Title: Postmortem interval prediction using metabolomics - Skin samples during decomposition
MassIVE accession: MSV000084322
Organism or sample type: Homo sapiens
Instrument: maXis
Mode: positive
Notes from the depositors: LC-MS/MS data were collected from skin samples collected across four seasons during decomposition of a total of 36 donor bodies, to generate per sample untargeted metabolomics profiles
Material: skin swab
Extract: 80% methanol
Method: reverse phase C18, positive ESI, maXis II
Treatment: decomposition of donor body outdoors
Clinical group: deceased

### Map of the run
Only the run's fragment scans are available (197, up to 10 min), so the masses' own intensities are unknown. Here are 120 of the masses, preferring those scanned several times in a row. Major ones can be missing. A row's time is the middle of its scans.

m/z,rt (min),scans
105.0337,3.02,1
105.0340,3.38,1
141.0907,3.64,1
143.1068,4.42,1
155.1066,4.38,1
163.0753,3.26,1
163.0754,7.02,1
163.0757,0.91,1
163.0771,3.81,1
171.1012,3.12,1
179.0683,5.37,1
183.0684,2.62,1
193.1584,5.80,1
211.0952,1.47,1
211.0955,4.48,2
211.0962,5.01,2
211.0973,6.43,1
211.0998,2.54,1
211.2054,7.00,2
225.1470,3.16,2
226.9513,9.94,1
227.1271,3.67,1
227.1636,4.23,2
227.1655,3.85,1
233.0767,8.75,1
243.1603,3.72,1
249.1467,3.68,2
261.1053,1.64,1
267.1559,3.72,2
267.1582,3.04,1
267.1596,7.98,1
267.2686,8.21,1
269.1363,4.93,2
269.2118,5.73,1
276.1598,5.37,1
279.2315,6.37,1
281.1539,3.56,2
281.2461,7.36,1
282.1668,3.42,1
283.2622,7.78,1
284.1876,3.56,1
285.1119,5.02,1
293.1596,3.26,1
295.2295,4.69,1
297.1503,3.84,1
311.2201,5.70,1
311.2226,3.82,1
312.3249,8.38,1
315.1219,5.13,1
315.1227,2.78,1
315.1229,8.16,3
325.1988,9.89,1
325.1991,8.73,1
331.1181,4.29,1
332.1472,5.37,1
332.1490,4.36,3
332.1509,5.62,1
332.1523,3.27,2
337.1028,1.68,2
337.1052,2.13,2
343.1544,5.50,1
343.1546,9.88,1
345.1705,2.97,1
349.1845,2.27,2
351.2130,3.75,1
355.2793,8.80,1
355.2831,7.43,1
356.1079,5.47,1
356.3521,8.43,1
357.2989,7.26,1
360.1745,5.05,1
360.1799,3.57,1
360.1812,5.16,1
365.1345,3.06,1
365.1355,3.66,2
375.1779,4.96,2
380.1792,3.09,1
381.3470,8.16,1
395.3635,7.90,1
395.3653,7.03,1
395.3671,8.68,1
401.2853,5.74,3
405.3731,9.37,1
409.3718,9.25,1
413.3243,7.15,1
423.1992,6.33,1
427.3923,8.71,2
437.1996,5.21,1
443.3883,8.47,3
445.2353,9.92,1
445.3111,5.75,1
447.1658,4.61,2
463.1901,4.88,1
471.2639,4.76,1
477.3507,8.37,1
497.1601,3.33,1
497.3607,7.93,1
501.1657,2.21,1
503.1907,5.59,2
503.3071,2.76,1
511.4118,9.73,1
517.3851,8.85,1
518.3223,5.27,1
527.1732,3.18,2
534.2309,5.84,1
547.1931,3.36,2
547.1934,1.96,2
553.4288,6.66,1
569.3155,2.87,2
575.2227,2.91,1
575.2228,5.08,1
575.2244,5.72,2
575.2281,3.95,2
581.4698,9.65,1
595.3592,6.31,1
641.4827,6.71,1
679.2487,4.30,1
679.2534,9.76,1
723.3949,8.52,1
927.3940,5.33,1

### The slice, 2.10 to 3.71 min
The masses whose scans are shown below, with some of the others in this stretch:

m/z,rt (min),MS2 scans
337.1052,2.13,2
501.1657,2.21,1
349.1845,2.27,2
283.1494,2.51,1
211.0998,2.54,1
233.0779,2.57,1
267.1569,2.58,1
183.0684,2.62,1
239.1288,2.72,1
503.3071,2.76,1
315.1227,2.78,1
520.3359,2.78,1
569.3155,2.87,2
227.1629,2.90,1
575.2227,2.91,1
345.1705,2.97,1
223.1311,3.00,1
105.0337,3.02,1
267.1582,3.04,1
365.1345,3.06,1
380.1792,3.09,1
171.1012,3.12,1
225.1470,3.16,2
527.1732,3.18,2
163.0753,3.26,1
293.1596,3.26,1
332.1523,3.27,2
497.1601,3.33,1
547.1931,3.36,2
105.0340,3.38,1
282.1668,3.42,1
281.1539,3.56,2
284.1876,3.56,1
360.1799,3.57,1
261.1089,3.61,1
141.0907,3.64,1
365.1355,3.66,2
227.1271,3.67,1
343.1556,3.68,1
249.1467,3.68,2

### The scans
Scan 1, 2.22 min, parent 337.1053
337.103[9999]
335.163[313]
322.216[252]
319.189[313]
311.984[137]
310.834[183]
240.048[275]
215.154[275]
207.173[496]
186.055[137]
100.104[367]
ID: Ion formula probably C18H18NaO5+. Another ion of the same compound would help confirm this.

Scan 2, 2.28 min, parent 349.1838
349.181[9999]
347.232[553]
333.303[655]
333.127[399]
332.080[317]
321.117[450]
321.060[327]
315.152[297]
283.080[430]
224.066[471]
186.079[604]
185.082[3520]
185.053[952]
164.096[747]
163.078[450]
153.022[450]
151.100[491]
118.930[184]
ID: The ion is C14H30NaO8+. Another ion of the same compound would help confirm this.

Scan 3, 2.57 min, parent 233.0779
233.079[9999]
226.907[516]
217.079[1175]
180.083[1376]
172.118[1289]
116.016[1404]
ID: Ion formula probably C11H14NaO4+. This scan alone may not settle the call.

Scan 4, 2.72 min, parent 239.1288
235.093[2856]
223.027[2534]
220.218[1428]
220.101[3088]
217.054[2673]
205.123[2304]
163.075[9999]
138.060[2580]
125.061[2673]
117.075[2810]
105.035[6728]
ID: The ion is C13H19O4+. This scan alone may not settle the call.

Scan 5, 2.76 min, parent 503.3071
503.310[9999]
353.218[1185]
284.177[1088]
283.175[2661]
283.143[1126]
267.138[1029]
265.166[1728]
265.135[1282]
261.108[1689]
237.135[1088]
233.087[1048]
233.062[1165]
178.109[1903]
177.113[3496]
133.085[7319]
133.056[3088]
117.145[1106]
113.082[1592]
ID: The ion is C22H47O12+. This scan alone may not settle the call.

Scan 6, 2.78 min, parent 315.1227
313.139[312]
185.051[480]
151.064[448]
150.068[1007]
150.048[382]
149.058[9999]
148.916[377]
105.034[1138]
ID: [M+H]+ of C18H18O5; best candidate, uncertain: Diethylene glycol dibenzoate, O=C(OCCOCCOC(=O)c1ccccc1)c1ccccc1. This scan alone may not settle the call.
Possible structures for C18H18O5 [M+H]+ (probability):
Diethylene glycol dibenzoate, O=C(OCCOCCOC(=O)c1ccccc1)c1ccccc1 (60%)
something else (40%)
Annotated peaks:
105.034 C7H5O+
149.058 C9H9O2+

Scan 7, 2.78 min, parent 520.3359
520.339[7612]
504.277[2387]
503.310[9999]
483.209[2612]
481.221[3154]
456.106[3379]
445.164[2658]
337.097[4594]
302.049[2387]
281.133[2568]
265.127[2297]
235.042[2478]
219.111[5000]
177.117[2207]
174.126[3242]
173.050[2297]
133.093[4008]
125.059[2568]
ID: Ion formula probably C22H50NO12+. This scan alone may not settle the call.

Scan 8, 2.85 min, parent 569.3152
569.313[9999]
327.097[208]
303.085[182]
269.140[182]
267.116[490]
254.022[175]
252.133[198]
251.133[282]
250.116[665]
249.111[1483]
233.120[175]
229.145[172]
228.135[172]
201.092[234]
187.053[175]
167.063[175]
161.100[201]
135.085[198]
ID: [M+Na]+ of C24H50O13; best candidate, uncertain: dodecaethylene glycol, OCCOCCOCCOCCOCCOCCOCCOCCOCCOCCOCCOCCO. Another ion of the same compound would help confirm this.
Annotated peaks:
201.092 C13H13O2+
229.145 C12H21O4+
269.140 C14H21O5+
569.313 C24H50NaO13+ precursor

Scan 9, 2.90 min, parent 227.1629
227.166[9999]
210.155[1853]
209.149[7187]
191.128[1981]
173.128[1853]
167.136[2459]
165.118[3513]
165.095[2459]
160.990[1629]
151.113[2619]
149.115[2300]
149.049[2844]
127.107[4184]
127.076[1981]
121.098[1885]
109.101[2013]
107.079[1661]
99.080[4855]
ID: Ion formula probably C13H23O3+.

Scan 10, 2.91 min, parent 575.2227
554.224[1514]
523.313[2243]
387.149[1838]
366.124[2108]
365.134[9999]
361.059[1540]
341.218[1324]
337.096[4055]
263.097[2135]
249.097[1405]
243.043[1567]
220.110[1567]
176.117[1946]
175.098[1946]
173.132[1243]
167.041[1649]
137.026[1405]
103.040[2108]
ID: Ion formula probably C31H36NaO9+. This scan alone may not settle the call.
Annotated peaks:
103.040 C4H7O3+
175.098 C8H15O4+
361.059 C17H13O9+
365.134 C20H22NaO5+

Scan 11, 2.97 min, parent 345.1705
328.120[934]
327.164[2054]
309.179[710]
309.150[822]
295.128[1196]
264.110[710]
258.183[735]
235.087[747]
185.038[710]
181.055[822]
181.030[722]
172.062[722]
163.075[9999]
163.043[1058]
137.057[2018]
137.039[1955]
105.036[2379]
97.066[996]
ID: Ion formula probably C20H25O5+.
Annotated peaks:
97.066 C6H9O+
163.075 C10H11O2+
309.150 C20H21O3+ (loss of 2 H2O)

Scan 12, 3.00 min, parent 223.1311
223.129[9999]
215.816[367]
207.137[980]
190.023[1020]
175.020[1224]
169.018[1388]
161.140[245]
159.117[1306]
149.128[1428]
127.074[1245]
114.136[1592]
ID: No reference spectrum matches. No formula scored well. Neutral losses: CH2O2 + H2O to 159.117. Fragments with one fitting formula: 161.140 C6H17N4O+.

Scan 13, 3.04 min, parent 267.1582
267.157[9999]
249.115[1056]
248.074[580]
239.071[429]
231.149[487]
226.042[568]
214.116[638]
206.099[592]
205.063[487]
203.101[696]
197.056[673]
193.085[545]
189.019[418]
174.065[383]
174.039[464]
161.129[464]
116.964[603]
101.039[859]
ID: Ion formula probably C15H23O4+. This scan alone may not settle the call.

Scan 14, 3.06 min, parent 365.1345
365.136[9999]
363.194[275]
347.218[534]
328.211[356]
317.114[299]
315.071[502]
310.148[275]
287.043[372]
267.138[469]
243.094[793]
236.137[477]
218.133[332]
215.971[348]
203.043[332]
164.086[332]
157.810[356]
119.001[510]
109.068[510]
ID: The ion is C20H22NaO5+. Another ion of the same compound would help confirm this.

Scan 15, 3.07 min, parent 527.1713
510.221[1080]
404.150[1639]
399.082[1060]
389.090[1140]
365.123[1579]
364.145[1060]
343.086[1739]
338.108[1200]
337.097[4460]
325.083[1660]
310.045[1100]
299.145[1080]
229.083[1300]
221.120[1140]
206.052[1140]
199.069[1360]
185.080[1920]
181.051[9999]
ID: Ion C24H31O13+, likely [M+H]+ of C24H30O13; structure open. This scan alone may not settle the call.
Possible structures for C24H30O13 [M+H]+ (probability):
COc1cc(C(=O)OCC2OC(Oc3cc(OC)c(OC)c(OC)c3)C(O)C(O)C2O)cc(OC)c1O (15%)
COc1cc(OC)c(OC2OC(COC(=O)c3cc(OC)c(O)c(OC)c3)C(O)C(O)C2O)c(OC)c1 (in silico) (3%)
something else (82%)
Annotated peaks:
181.051 C9H9O4+
185.080 C9H13O4+
299.145 C22H19O+
337.097 C9H21O13+
343.086 C11H19O12+
365.123 C18H21O8+

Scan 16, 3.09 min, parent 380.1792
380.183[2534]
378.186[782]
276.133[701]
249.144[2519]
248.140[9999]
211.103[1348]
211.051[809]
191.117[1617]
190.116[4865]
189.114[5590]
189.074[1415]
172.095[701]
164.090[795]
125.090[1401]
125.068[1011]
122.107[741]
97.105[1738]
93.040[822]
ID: [M+H]+ of C18H25N3O6; best candidate, uncertain: CCCCCC(=O)Cc1cnc2ccn(C3OC(CO)C(O)C3O)c(=O)n12. This scan alone may not settle the call.
Possible structures for C18H25N3O6 [M+H]+ (probability):
CCCCCC(=O)Cc1cnc2ccn(C3OC(CO)C(O)C3O)c(=O)n12 (56%)
something else (44%)
Annotated peaks:
172.095 C8H14NO3+
189.114 C9H17O4+
248.140 C13H18N3O2+
276.133 C14H18N3O3+
380.183 C18H26N3O6+ precursor

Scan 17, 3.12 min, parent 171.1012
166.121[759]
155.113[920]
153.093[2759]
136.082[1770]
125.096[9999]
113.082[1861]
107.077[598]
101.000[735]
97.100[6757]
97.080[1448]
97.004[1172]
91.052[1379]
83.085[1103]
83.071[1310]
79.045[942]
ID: Ion formula probably C9H15O3+.
Possible structures for C9H14O3 [M+H]+ (probability):
3,3,4-trimethyloxepane-2,7-dione, CC1CCC(=O)OC(=O)C1(C)C (6%)
3,3,4,5-tetramethyloxane-2,6-dione, CC1C(=O)OC(=O)C(C)(C)C1C (4%)
something else (90%)
Annotated peaks:
83.085 C6H11+ (loss of C3H4O3)
97.100 C7H13+ (loss of C2H2O3)
125.096 C8H13O+ (loss of CH2O2)

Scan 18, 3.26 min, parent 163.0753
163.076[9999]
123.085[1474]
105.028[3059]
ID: Ion formula probably C10H11O2+. This scan alone may not settle the call.

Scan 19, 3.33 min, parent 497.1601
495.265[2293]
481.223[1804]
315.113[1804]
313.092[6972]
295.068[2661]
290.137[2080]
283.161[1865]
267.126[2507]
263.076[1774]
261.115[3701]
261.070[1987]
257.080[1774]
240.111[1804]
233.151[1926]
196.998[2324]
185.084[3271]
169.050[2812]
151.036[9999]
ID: Ion formula probably C23H29O12+. This scan alone may not settle the call. Some main peaks are unassigned, so the spectrum may be mixed.

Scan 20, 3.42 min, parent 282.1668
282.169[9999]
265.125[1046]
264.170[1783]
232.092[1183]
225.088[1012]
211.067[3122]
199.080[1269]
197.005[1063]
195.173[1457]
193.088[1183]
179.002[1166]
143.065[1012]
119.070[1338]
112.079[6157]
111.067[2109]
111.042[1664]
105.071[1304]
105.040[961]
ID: Ion formula probably C15H24NO4+. This spectrum alone may not be enough to confirm it.

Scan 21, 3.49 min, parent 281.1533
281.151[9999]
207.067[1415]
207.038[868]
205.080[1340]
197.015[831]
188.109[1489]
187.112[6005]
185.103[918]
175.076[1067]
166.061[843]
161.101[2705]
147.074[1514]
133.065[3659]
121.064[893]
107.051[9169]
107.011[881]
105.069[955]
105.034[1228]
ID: Ion formula probably C19H21O2+.

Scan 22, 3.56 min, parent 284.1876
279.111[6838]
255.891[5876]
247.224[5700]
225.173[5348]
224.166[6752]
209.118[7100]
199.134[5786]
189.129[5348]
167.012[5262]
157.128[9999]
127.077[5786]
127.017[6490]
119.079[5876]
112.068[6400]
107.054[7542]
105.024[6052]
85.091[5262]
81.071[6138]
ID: Ion formula probably C15H26NO4+. This scan alone may not settle the call.

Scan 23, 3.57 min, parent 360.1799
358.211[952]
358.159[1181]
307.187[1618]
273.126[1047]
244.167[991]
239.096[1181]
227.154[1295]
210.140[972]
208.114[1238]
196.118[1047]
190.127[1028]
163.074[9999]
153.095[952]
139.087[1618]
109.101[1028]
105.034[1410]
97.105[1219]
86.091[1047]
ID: Ion formula probably C20H26NO5+. This scan alone may not settle the call.
Annotated peaks:
105.034 C7H5O+
109.101 C8H13+
163.074 C10H11O2+
196.118 C7H18NO5+
208.114 C15H14N+

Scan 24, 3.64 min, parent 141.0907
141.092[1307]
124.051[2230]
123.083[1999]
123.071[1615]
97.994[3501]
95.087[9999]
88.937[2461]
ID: The ion is C8H13O2+.

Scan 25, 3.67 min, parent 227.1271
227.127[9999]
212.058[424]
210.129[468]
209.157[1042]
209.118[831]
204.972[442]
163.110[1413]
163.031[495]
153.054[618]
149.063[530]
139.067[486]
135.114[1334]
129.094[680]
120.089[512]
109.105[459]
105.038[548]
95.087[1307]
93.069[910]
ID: Ion formula probably C12H19O4+.

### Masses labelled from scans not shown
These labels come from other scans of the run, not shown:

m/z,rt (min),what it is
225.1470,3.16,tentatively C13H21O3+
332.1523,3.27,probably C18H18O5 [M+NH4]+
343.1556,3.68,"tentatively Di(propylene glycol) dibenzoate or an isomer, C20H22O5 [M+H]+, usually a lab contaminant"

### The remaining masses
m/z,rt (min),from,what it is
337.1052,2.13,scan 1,tentatively C18H18NaO5+
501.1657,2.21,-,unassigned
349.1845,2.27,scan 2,probably C14H30NaO8+
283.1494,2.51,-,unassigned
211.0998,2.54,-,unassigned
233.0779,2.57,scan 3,tentatively C11H14NaO4+
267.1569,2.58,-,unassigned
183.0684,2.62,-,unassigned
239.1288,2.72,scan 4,probably C13H19O4+
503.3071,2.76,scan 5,probably C22H47O12+
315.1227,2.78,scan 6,"tentatively Diethylene glycol dibenzoate, C18H18O5 [M+H]+, usually a lab contaminant"
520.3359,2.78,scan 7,tentatively C22H50NO12+
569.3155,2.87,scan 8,"tentatively dodecaethylene glycol, C24H50O13 [M+Na]+, usually a lab contaminant"
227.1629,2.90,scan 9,tentatively C13H23O3+
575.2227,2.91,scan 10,tentatively C31H36NaO9+
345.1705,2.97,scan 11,tentatively C20H25O5+
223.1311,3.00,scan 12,unassigned
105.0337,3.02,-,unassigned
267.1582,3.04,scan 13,tentatively C15H23O4+
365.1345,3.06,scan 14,probably C20H22NaO5+
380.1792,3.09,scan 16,"tentatively CCCCCC(=O)Cc1cnc2ccn(C3OC(CO)C(O)C3O)c(=O)n12, C18H25N3O6 [M+H]+"
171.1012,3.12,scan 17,tentatively C9H15O3+
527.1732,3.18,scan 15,probably C24H30O13 [M+H]+
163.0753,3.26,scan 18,tentatively C10H11O2+
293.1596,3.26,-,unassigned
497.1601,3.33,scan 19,tentatively C23H29O12+ (the spectrum may be mixed)
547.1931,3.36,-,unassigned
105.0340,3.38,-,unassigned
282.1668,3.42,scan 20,tentatively C15H24NO4+
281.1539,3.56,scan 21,tentatively C19H21O2+
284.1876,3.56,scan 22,tentatively C15H26NO4+
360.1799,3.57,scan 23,tentatively C20H26NO5+
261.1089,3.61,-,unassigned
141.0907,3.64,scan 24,probably C8H13O2+
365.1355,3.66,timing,"probably [M+Na]+ of the molecule that gives 343.1556 (tentatively Di(propylene glycol) dibenzoate or an isomer), usually a lab contaminant"
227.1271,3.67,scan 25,tentatively C12H19O4+
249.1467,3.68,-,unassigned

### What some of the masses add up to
- At 3.68 min, 2 masses probably come from one molecule, tentatively Di(propylene glycol) dibenzoate or an isomer (C20H22O5), usually a lab contaminant: 343.1556 [M+H]+ and 365.1355 [M+Na]+.